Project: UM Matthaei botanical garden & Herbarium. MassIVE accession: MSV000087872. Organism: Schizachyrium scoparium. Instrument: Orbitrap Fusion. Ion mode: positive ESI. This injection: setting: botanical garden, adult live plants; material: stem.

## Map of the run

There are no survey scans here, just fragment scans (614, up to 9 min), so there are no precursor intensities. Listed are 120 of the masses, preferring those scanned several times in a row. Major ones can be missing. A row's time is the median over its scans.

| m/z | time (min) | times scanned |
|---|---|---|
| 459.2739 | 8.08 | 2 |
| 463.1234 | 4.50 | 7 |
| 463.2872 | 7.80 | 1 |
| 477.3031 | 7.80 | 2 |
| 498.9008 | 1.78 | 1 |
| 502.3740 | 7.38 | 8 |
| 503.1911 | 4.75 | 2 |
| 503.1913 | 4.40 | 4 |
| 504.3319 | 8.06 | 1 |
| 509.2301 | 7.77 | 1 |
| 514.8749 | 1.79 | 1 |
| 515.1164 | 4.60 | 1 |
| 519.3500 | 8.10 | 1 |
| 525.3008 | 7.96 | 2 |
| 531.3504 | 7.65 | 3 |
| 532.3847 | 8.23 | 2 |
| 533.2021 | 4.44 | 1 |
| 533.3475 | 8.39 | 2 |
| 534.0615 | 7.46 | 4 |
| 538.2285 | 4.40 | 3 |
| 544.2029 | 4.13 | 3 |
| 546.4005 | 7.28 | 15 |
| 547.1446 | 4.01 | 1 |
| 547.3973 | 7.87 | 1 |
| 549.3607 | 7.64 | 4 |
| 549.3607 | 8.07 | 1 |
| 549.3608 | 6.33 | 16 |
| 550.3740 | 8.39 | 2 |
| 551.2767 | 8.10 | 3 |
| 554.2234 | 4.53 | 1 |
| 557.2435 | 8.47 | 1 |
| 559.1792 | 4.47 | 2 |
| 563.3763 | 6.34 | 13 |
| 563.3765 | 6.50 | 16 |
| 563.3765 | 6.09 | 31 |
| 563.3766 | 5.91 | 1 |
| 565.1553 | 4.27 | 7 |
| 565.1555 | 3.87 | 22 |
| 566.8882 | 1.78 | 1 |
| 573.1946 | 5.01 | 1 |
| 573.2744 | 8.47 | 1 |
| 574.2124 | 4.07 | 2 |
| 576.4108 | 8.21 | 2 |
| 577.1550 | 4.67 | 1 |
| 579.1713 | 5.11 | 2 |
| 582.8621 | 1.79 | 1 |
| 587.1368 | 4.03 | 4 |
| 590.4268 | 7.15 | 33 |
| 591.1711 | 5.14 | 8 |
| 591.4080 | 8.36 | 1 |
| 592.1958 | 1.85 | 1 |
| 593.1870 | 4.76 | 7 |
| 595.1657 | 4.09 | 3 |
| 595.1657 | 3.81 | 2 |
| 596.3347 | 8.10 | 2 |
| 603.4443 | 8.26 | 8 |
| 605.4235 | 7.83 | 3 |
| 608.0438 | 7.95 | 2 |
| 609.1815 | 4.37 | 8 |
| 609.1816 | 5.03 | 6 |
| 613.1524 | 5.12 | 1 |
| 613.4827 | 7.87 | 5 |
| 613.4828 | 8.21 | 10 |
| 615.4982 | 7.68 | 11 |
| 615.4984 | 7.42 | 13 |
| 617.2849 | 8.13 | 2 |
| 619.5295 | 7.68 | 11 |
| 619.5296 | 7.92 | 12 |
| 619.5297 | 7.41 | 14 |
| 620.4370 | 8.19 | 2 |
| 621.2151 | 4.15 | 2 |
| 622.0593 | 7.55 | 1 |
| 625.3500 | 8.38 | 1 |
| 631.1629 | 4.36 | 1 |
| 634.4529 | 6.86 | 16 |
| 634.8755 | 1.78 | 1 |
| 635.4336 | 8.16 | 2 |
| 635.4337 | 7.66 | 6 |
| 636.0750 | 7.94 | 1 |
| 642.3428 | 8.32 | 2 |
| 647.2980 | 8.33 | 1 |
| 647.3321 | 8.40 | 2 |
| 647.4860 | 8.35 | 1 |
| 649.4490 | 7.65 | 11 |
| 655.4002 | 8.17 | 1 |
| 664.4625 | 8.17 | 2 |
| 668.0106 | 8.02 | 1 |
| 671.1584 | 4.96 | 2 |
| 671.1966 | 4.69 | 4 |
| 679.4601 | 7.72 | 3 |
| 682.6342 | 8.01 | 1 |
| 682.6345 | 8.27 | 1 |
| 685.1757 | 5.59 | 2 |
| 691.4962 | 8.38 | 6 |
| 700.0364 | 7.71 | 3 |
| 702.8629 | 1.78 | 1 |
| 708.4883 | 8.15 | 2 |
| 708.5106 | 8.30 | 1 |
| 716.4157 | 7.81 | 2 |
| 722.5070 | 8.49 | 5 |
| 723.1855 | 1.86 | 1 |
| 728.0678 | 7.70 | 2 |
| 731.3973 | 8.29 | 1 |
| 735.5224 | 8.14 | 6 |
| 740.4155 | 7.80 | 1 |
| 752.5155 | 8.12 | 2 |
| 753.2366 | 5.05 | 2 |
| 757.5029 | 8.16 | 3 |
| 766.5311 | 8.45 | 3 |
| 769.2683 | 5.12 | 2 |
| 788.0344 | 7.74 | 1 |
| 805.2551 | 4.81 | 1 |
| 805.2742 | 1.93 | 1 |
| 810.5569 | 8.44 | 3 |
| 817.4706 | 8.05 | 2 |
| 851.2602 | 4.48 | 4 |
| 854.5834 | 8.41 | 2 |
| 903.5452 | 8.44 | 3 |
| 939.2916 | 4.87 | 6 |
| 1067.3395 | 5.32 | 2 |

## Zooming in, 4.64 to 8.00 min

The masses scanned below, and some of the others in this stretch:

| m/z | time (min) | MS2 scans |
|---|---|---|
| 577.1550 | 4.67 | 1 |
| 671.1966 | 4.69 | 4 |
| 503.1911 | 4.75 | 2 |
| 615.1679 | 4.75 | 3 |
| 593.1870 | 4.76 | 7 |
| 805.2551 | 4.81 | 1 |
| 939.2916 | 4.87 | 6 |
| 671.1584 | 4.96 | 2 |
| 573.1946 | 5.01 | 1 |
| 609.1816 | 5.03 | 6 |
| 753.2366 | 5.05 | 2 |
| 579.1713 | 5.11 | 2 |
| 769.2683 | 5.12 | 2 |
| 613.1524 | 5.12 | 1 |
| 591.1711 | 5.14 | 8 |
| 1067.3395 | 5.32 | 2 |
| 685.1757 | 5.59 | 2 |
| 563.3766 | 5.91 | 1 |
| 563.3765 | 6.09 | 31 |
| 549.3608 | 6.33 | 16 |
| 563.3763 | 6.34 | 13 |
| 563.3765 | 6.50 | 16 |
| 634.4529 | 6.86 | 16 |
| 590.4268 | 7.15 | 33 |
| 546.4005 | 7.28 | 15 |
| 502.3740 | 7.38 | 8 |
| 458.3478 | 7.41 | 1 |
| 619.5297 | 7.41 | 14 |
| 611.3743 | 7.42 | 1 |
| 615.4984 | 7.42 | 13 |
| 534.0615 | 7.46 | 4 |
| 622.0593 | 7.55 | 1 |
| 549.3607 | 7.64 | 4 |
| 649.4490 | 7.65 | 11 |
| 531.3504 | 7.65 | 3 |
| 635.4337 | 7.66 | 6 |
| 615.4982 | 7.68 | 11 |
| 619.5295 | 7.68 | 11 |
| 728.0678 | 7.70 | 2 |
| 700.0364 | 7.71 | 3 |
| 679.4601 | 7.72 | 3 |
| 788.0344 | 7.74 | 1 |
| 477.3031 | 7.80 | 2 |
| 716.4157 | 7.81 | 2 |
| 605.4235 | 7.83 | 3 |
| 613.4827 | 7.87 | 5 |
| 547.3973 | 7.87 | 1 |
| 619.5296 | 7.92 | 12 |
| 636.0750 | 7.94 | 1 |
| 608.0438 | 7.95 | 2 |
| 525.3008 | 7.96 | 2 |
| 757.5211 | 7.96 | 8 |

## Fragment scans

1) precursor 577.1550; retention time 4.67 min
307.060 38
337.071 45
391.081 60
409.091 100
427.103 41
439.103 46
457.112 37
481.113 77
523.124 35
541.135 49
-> Ion formula C27H29O14+; adduct and structure open.
Assigned peaks: m/z 307.060 C18H11O5+; m/z 337.071 C19H13O6+; m/z 409.091 C22H17O8+; m/z 427.103 C22H19O9+; m/z 439.103 C23H19O9+; m/z 457.112 C23H21O10+; m/z 481.113 C25H21O10+; m/z 523.124 C27H23O11+ (loss of 3 H2O); m/z 541.135 C27H25O12+ (loss of 2 H2O)
Chance of each structure for C27H30O15 [M+H-H2O]+: Vicenin 2, O=c1cc(-c2ccc(O)cc2)oc2c(C3OC(CO)C(O)C(O)C3O)c(O)c(C3OC(CO)C(O)C(O)C3O)c(O)c12: 20%; O=c1c(-c2ccc(O)cc2)coc2c(C3OC(CO)C(O)C(O)C3O)c(O)c(C3OC(CO)C(O)C(O)C3O)c(O)c12: 6%; other: 74%

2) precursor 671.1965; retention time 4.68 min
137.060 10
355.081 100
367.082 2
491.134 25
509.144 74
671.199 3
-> Ion formula C33H35O15+; adduct and structure open.
Assigned peaks: m/z 137.060 C8H9O2+; m/z 355.081 C19H15O7+; m/z 491.134 C27H23O9+; m/z 509.144 C27H25O10+; m/z 671.199 precursor

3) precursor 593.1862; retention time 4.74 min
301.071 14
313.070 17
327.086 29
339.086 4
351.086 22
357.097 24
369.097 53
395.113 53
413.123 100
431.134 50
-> C28H33O14+; most likely C28H32O14 as [M+H]+. No structure assigned.
Assigned peaks: m/z 301.071 C16H13O6+; m/z 313.070 C17H13O6+; m/z 327.086 C18H15O6+; m/z 339.086 C19H15O6+; m/z 351.086 C20H15O6+; m/z 357.097 C19H17O7+; m/z 369.097 C20H17O7+; m/z 395.113 C22H19O7+; m/z 413.123 C22H21O8+; m/z 431.134 C22H23O9+
Chance of each structure for C28H32O14 [M+H]+: COc1cc(-c2cc(=O)c3c(O)c(C4CC(O)C(O)C(C)O4)c(OC4OC(CO)C(O)C(O)C4O)cc3o2)ccc1O: 18%; Torosaflavone B 3'-O-glucopyranoside, COc1ccc(-c2cc(=O)c3c(O)c(C4CC(O)C(O)C(C)O4)c(O)cc3o2)cc1OC1OC(CO)C(O)C(O)C1O: 5%; other: 77%

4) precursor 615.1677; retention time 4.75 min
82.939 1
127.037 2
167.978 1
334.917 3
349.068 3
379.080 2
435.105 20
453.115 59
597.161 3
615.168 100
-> Appears at about the same time as scan 3, and together they fit one molecule, C28H32O14, as [M+H]+ there and [M+Na]+ here. That would make the ion C28H32NaO14+.
Assigned peaks: m/z 349.068 C18H14NaO6+; m/z 435.105 C22H20NaO8+; m/z 453.115 C22H22NaO9+; m/z 597.161 C28H30NaO13+ (loss of H2O); m/z 615.168 precursor

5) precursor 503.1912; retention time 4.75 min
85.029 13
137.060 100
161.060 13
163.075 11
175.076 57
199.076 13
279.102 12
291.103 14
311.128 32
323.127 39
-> Ion formula C26H31O10+; adduct and structure open.
Assigned peaks: m/z 85.029 C4H5O2+; m/z 137.060 C8H9O2+; m/z 161.060 C10H9O2+; m/z 163.075 C10H11O2+; m/z 175.076 C11H11O2+; m/z 199.076 C13H11O2+; m/z 279.102 C18H15O3+; m/z 291.103 C19H15O3+; m/z 311.128 C19H19O4+; m/z 323.127 C20H19O4+

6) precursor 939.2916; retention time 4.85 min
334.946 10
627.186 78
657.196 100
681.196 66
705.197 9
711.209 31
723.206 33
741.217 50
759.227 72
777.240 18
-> Ion formula C46H51O21+; adduct and structure open.
Assigned peaks: m/z 627.186 C35H31O11+; m/z 657.196 C36H33O12+; m/z 681.196 C38H33O12+; m/z 711.209 C39H35O13+; m/z 741.217 C40H37O14+; m/z 759.227 C40H39O15+; m/z 777.240 C40H41O16+

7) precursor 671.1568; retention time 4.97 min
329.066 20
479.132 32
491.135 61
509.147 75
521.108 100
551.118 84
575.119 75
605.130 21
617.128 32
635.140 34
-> Ion formula probably C32H31O16+.
Assigned peaks: m/z 329.066 C17H13O7+; m/z 479.132 C26H23O9+; m/z 491.135 C27H23O9+; m/z 509.147 C27H25O10+; m/z 521.108 C27H21O11+; m/z 551.118 C28H23O12+; m/z 575.119 C30H23O12+; m/z 605.130 C31H25O13+; m/z 617.128 C32H25O13+ (loss of 3 H2O); m/z 635.140 C32H27O14+ (loss of 2 H2O)

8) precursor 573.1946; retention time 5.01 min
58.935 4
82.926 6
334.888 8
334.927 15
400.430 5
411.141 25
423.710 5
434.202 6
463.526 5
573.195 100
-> Ion formula probably C27H34NaO12+.

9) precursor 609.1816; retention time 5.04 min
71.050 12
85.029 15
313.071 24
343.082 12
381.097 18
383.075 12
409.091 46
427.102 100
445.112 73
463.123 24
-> Tentatively COc1cc2oc(-c3ccc(O)c(O)c3)cc(=O)c2c(O)c1C1OC(CO)C(O)C(O)C1OC1OC(C)C(O)C(O)C1O or a related isomer (C28H32O15, [M+H]+).
Assigned peaks: m/z 71.050 C4H7O+; m/z 85.029 C4H5O2+; m/z 313.071 C17H13O6+; m/z 343.082 C18H15O7+; m/z 381.097 C21H17O7+; m/z 383.075 C20H15O8+; m/z 427.102 C22H19O9+; m/z 445.112 C22H21O10+; m/z 463.123 C22H23O11+

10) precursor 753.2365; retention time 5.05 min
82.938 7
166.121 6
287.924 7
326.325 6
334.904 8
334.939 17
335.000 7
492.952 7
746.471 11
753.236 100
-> Ion formula probably C36H42NaO16+. Another ion of the same compound would help confirm this.

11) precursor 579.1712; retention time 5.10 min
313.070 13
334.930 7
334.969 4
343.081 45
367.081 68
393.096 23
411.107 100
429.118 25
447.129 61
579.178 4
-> C27H31O14+; most likely C27H30O14 as [M+H]+. No structure assigned.
Assigned peaks: m/z 313.070 C17H13O6+; m/z 343.081 C18H15O7+; m/z 367.081 C20H15O7+; m/z 411.107 C22H19O8+; m/z 429.118 C22H21O9+; m/z 447.129 C22H23O10+; m/z 579.178 precursor

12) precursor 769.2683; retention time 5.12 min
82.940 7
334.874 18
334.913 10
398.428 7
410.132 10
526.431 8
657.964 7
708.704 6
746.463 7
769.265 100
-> Ion formula C37H46NaO16+; adduct and structure open. A better scan would help confirm this.

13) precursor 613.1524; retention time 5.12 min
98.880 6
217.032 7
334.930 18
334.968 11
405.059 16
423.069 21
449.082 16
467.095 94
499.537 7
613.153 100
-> C28H30NaO14+; most likely C28H30O14 as [M+Na]+. No structure assigned.
Assigned peaks: m/z 217.032 C6H10NaO7+; m/z 405.059 C20H14NaO8+; m/z 423.069 C20H16NaO9+; m/z 449.082 C22H18NaO9+; m/z 467.095 C22H20NaO10+; m/z 613.153 precursor
Chance of each structure for C28H30O14 [M+Na]+: 3'-O-Methylmaysin, COc1cc(-c2cc(=O)c3c(O)c(C4OC(C)C(=O)C(O)C4OC4OC(C)C(O)C(O)C4O)c(O)cc3o2)ccc1O: 28%; other: 72%

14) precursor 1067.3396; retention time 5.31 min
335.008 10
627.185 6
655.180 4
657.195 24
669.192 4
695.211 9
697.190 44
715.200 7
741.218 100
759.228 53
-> C50H60NaO24+; most likely C25H30O12 as [2M+Na]+. No structure assigned. Another ion of the same compound would help confirm this.
Assigned peaks: m/z 669.192 C35H34NaO12+

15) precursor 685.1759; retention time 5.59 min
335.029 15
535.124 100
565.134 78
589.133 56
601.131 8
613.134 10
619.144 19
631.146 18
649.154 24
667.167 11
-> C33H33O16+; most likely C33H32O16 as [M+H]+. No structure assigned.
Assigned peaks: m/z 535.124 C28H23O11+; m/z 565.134 C29H25O12+; m/z 589.133 C31H25O12+; m/z 601.131 C32H25O12+; m/z 613.134 C33H25O12+; m/z 619.144 C32H27O13+; m/z 631.146 C33H27O13+ (loss of 3 H2O); m/z 649.154 C33H29O14+ (loss of 2 H2O); m/z 667.167 C33H31O15+ (loss of H2O)

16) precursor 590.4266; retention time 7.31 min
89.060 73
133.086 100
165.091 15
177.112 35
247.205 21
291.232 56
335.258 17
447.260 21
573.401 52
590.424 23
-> Tentatively CCCCCCCCCc1ccc(OCCOCCOCCOCCOCCOCCOCCOCCO)cc1 or a related isomer (C31H56O9, [M+NH4]+).
Assigned peaks: m/z 165.091 C10H13O2+; m/z 247.205 C17H27O+; m/z 291.232 C19H31O2+; m/z 447.260 C22H39O9+; m/z 573.401 C31H57O9+ (loss of NH3); m/z 590.424 precursor
Chance of each structure for C31H56O9 [M+NH4]+: CCCCCCCCCc1ccc(OCCOCCOCCOCCOCCOCCOCCOCCO)cc1: 42%; CCCCCCC(C)(C)c1ccc(OCCOCCOCCOCCOCCOCCOCCOCCO)cc1: 7%; CCC(C)CCC(CC)c1ccc(OCCOCCOCCOCCOCCOCCOCCOCCO)cc1: 3%; other: 48%

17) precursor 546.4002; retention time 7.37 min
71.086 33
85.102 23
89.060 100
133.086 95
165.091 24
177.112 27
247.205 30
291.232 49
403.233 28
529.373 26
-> Tentatively CCCCCCCCCc1ccc(OCCOCCOCCOCCOCCOCCOCCO)cc1 or a related isomer (C29H52O8, [M+NH4]+). Likely class: Benzene and substituted derivatives.
Assigned peaks: m/z 71.086 C5H11+; m/z 85.102 C6H13+; m/z 165.091 C10H13O2+; m/z 247.205 C17H27O+; m/z 291.232 C19H31O2+; m/z 403.233 C20H35O8+; m/z 529.373 C29H53O8+ (loss of NH3)
Chance of each structure for C29H52O8 [M+NH4]+: CCCCCCCCCc1ccc(OCCOCCOCCOCCOCCOCCOCCO)cc1: 22%; CCCCCCC(C)(C)c1ccc(OCCOCCOCCOCCOCCOCCOCCO)cc1: 18%; other: 60%

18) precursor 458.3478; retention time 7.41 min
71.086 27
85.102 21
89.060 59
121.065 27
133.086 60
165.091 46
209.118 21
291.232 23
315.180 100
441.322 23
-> C25H48NO6+; most likely C25H44O6 as [M+NH4]+. No structure assigned.
Assigned peaks: m/z 71.086 C5H11+; m/z 85.102 C6H13+; m/z 121.065 C8H9O+; m/z 165.091 C10H13O2+; m/z 209.118 C12H17O3+; m/z 315.180 C16H27O6+; m/z 441.322 C25H45O6+ (loss of NH3)
Chance of each structure for C25H44O6 [M+NH4]+: CCCCCCC(C)(C)c1ccc(OCCOCCOCCOCCOCCO)cc1: 28%; CCCCCCCCCc1ccc(OCCOCCOCCOCCOCCO)cc1: 14%; other: 58%

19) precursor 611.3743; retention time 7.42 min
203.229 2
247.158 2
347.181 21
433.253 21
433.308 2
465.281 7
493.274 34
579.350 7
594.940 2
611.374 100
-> Ion formula probably C31H56NaO10+. Another ion of the same compound would help confirm this.

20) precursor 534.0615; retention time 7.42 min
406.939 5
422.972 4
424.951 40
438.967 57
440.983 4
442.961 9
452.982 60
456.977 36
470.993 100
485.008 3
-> Reads as inorganic or metal-containing ion.

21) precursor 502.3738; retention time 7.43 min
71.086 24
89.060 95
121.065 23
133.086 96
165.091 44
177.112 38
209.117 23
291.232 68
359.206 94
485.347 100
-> C27H52NO7+; most likely C27H48O7 as [M+NH4]+. No structure assigned. Likely class: Benzene and substituted derivatives.
Assigned peaks: m/z 71.086 C5H11+; m/z 121.065 C8H9O+; m/z 165.091 C10H13O2+; m/z 209.117 C12H17O3+; m/z 359.206 C18H31O7+; m/z 485.347 C27H49O7+ (loss of NH3)
Chance of each structure for C27H48O7 [M+NH4]+: CCCCCCC(C)(C)c1ccc(OCCOCCOCCOCCOCCOCCO)cc1: 21%; CCCCCCCCCc1ccc(OCCOCCOCCOCCOCCOCCO)cc1: 14%; other: 65%

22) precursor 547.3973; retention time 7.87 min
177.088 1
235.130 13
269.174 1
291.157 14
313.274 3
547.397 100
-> Not annotated.

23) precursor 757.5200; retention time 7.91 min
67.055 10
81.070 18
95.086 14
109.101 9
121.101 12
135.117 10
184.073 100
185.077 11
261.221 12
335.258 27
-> Small ions: 135.117 C10H15+, 121.101 C9H13+, 109.101 C8H13+, 95.086 C7H11+, 81.070 C6H9+, 67.055 C5H7+.

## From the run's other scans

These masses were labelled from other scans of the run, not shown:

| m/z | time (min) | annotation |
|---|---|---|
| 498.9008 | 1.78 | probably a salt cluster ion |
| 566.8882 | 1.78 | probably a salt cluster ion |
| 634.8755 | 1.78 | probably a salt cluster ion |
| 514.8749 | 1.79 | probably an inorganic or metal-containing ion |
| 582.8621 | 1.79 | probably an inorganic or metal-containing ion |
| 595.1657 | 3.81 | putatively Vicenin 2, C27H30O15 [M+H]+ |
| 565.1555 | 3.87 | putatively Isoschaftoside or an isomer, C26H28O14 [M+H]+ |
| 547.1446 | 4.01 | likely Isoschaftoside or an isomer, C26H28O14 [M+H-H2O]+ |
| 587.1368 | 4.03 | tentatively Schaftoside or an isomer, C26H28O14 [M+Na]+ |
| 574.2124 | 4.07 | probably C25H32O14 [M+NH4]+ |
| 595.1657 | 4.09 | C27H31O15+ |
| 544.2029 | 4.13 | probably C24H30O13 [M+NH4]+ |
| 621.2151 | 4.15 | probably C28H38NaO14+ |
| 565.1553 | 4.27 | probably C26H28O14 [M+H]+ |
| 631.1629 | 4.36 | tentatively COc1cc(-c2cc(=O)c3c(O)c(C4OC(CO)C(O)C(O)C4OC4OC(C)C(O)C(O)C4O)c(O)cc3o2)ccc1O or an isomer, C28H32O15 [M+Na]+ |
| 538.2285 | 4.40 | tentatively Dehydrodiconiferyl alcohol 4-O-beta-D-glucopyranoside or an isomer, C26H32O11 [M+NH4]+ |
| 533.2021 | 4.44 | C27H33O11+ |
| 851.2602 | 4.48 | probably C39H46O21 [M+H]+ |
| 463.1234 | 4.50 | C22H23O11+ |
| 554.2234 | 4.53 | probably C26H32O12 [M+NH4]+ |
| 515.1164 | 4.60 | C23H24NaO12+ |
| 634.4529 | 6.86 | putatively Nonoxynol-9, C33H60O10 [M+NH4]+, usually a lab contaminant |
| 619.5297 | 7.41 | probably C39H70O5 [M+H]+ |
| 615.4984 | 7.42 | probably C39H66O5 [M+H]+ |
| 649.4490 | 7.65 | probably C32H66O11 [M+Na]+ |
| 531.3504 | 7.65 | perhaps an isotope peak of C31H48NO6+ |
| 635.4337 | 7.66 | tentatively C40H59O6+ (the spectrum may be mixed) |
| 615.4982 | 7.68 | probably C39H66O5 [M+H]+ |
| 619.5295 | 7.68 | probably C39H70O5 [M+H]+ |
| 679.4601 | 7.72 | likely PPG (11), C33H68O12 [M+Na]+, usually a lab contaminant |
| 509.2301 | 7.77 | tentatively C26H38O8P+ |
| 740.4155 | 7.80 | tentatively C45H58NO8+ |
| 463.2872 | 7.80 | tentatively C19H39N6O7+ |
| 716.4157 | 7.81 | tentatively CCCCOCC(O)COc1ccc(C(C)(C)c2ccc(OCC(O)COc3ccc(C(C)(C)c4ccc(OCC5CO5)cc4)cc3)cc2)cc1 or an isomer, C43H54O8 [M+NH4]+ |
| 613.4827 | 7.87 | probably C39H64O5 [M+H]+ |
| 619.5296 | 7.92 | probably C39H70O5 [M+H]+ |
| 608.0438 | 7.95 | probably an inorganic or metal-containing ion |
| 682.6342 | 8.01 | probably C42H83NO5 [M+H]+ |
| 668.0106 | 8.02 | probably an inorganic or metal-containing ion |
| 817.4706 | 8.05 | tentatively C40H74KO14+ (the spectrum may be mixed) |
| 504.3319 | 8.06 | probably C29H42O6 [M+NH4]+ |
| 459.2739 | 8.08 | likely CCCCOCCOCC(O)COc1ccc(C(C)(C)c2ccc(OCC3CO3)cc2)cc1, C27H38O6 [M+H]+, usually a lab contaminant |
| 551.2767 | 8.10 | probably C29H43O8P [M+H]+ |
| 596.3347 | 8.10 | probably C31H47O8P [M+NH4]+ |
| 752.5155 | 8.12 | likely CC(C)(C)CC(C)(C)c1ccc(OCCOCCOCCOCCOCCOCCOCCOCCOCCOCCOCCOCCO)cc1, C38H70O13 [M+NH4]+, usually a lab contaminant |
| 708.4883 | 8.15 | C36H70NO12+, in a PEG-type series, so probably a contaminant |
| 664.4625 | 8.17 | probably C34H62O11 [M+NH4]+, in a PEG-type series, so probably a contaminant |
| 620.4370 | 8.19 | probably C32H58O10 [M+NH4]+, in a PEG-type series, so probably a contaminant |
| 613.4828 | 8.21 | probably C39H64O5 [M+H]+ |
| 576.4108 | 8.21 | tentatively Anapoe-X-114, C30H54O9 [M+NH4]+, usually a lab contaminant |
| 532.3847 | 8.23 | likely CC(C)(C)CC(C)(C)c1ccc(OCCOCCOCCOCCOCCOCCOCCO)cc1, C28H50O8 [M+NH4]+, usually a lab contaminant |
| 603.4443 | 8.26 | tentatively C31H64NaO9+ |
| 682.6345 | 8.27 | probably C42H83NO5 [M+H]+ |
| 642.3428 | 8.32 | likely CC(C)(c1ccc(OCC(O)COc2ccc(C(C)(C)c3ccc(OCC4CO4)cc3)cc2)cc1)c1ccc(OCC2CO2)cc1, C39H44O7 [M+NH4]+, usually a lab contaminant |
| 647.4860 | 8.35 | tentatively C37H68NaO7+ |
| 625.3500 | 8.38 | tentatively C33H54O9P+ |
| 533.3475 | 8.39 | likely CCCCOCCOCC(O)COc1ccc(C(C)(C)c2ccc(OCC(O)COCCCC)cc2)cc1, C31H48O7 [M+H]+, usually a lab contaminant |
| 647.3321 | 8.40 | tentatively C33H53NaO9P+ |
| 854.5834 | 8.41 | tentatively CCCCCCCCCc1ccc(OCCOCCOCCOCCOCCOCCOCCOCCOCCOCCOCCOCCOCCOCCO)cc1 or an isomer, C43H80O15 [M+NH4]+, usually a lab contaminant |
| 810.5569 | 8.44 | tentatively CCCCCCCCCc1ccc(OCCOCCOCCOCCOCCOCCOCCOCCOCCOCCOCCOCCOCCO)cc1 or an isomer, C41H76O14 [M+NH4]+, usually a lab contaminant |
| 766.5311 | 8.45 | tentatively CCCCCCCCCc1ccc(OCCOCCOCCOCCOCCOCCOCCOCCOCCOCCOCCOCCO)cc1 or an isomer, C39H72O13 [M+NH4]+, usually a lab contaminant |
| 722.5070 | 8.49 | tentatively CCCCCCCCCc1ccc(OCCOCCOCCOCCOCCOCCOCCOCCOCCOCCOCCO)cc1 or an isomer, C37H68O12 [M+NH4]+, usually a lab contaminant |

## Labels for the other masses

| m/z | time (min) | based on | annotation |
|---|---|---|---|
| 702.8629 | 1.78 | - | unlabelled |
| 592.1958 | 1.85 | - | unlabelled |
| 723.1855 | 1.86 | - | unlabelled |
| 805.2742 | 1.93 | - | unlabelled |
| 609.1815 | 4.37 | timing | probably [M+H]+ of the molecule that gives 631.1629 (C28H32O15) |
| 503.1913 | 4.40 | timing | probably [M+H-H2O]+ of the molecule that gives 538.2285 (C26H32O11) |
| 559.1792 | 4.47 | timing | probably [M+Na]+ of the molecule that gives 554.2234 (C26H32O12) |
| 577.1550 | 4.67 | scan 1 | C27H29O14+ |
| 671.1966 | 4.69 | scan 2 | C33H35O15+ |
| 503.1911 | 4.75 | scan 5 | C26H31O10+ |
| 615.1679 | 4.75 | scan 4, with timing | probably [M+Na]+ of the molecule that gives 593.1870 (C28H32O14) |
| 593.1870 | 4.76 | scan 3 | probably C28H32O14 [M+H]+ |
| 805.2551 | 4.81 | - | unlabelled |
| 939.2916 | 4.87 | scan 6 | C46H51O21+ |
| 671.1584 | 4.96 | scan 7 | tentatively C32H31O16+ |
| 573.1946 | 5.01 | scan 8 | tentatively C27H34NaO12+ |
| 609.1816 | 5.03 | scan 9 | tentatively COc1cc2oc(-c3ccc(O)c(O)c3)cc(=O)c2c(O)c1C1OC(CO)C(O)C(O)C1OC1OC(C)C(O)C(O)C1O or an isomer, C28H32O15 [M+H]+ |
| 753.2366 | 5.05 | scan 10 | tentatively C36H42NaO16+ |
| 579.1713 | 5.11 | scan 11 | probably C27H30O14 [M+H]+ |
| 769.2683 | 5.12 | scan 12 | probably C37H46NaO16+ |
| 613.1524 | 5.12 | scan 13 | probably C28H30O14 [M+Na]+ |
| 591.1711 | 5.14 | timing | probably [M+H]+ of the molecule that gives 613.1524 (C28H30O14) |
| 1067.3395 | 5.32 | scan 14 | probably C25H30O12 [2M+Na]+ |
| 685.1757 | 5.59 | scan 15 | probably C33H32O16 [M+H]+ |
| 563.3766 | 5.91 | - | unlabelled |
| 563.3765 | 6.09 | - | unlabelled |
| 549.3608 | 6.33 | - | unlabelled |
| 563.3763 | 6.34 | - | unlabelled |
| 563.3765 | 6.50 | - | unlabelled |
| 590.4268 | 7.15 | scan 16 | tentatively CCCCCCCCCc1ccc(OCCOCCOCCOCCOCCOCCOCCOCCO)cc1 or an isomer, C31H56O9 [M+NH4]+, usually a lab contaminant |
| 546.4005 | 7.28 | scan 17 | tentatively CCCCCCCCCc1ccc(OCCOCCOCCOCCOCCOCCOCCO)cc1 or an isomer, C29H52O8 [M+NH4]+, usually a lab contaminant |
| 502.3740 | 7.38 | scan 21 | probably C27H48O7 [M+NH4]+, in a PEG-type series, so probably a contaminant |
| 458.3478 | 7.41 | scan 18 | probably C25H44O6 [M+NH4]+, in a PEG-type series, so probably a contaminant |
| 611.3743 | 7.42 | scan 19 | tentatively C31H56NaO10+ |
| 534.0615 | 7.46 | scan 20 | probably an inorganic or metal-containing ion |
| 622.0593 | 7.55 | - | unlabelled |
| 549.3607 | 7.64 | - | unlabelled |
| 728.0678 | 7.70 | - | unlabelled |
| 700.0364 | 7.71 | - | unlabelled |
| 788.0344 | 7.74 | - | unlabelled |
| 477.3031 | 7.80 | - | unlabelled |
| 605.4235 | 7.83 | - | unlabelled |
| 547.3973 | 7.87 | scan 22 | unlabelled |
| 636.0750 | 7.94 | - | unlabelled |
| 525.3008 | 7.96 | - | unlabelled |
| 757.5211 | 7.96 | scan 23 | unlabelled |
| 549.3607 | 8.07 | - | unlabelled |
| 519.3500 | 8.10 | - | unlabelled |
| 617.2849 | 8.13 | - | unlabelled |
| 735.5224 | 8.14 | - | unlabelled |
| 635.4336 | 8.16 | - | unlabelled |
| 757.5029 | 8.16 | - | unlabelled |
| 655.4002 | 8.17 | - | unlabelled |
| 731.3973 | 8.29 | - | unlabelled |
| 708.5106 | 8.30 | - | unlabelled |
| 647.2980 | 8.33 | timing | probably [M+Na]+ of the molecule that gives 642.3428 (C39H44O7), usually a lab contaminant |
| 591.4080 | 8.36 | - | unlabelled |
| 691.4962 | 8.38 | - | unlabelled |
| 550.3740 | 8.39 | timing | probably [M+NH4]+ of the molecule that gives 533.3475 (C31H48O7), usually a lab contaminant |
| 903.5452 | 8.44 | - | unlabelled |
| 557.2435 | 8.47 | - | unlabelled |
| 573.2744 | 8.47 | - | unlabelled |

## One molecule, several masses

- At 4.36 min, 2 masses probably come from one molecule, tentatively COc1cc(-c2cc(=O)c3c(O)c(C4OC(CO)C(O)C(O)C4OC4OC(C)C(O)C(O)C4O)c(O)cc3o2)ccc1O or an isomer (C28H32O15): 631.1629 [M+Na]+ and 609.1815 [M+H]+.
- At 4.40 min, 2 masses probably come from one molecule, tentatively Dehydrodiconiferyl alcohol 4-O-beta-D-glucopyranoside or an isomer (C26H32O11): 538.2285 [M+NH4]+ and 503.1913 [M+H-H2O]+.
- At 4.53 min, 2 masses probably come from one molecule, C26H32O12: 554.2234 [M+NH4]+ and 559.1792 [M+Na]+.
- At 4.76 min, 2 masses probably come from one molecule, C28H32O14: 593.1870 [M+H]+ and 615.1679 [M+Na]+.
- At 5.12 min, 2 masses probably come from one molecule, C28H30O14: 613.1524 [M+Na]+ and 591.1711 [M+H]+.
- At 8.32 min, 2 masses probably come from one molecule, likely CC(C)(c1ccc(OCC(O)COc2ccc(C(C)(C)c3ccc(OCC4CO4)cc3)cc2)cc1)c1ccc(OCC2CO2)cc1 (C39H44O7), usually a lab contaminant: 642.3428 [M+NH4]+ and 647.2980 [M+Na]+.
- At 8.39 min, 2 masses probably come from one molecule, likely CCCCOCCOCC(O)COc1ccc(C(C)(C)c2ccc(OCC(O)COCCCC)cc2)cc1 (C31H48O7), usually a lab contaminant: 533.3475 [M+H]+ and 550.3740 [M+NH4]+.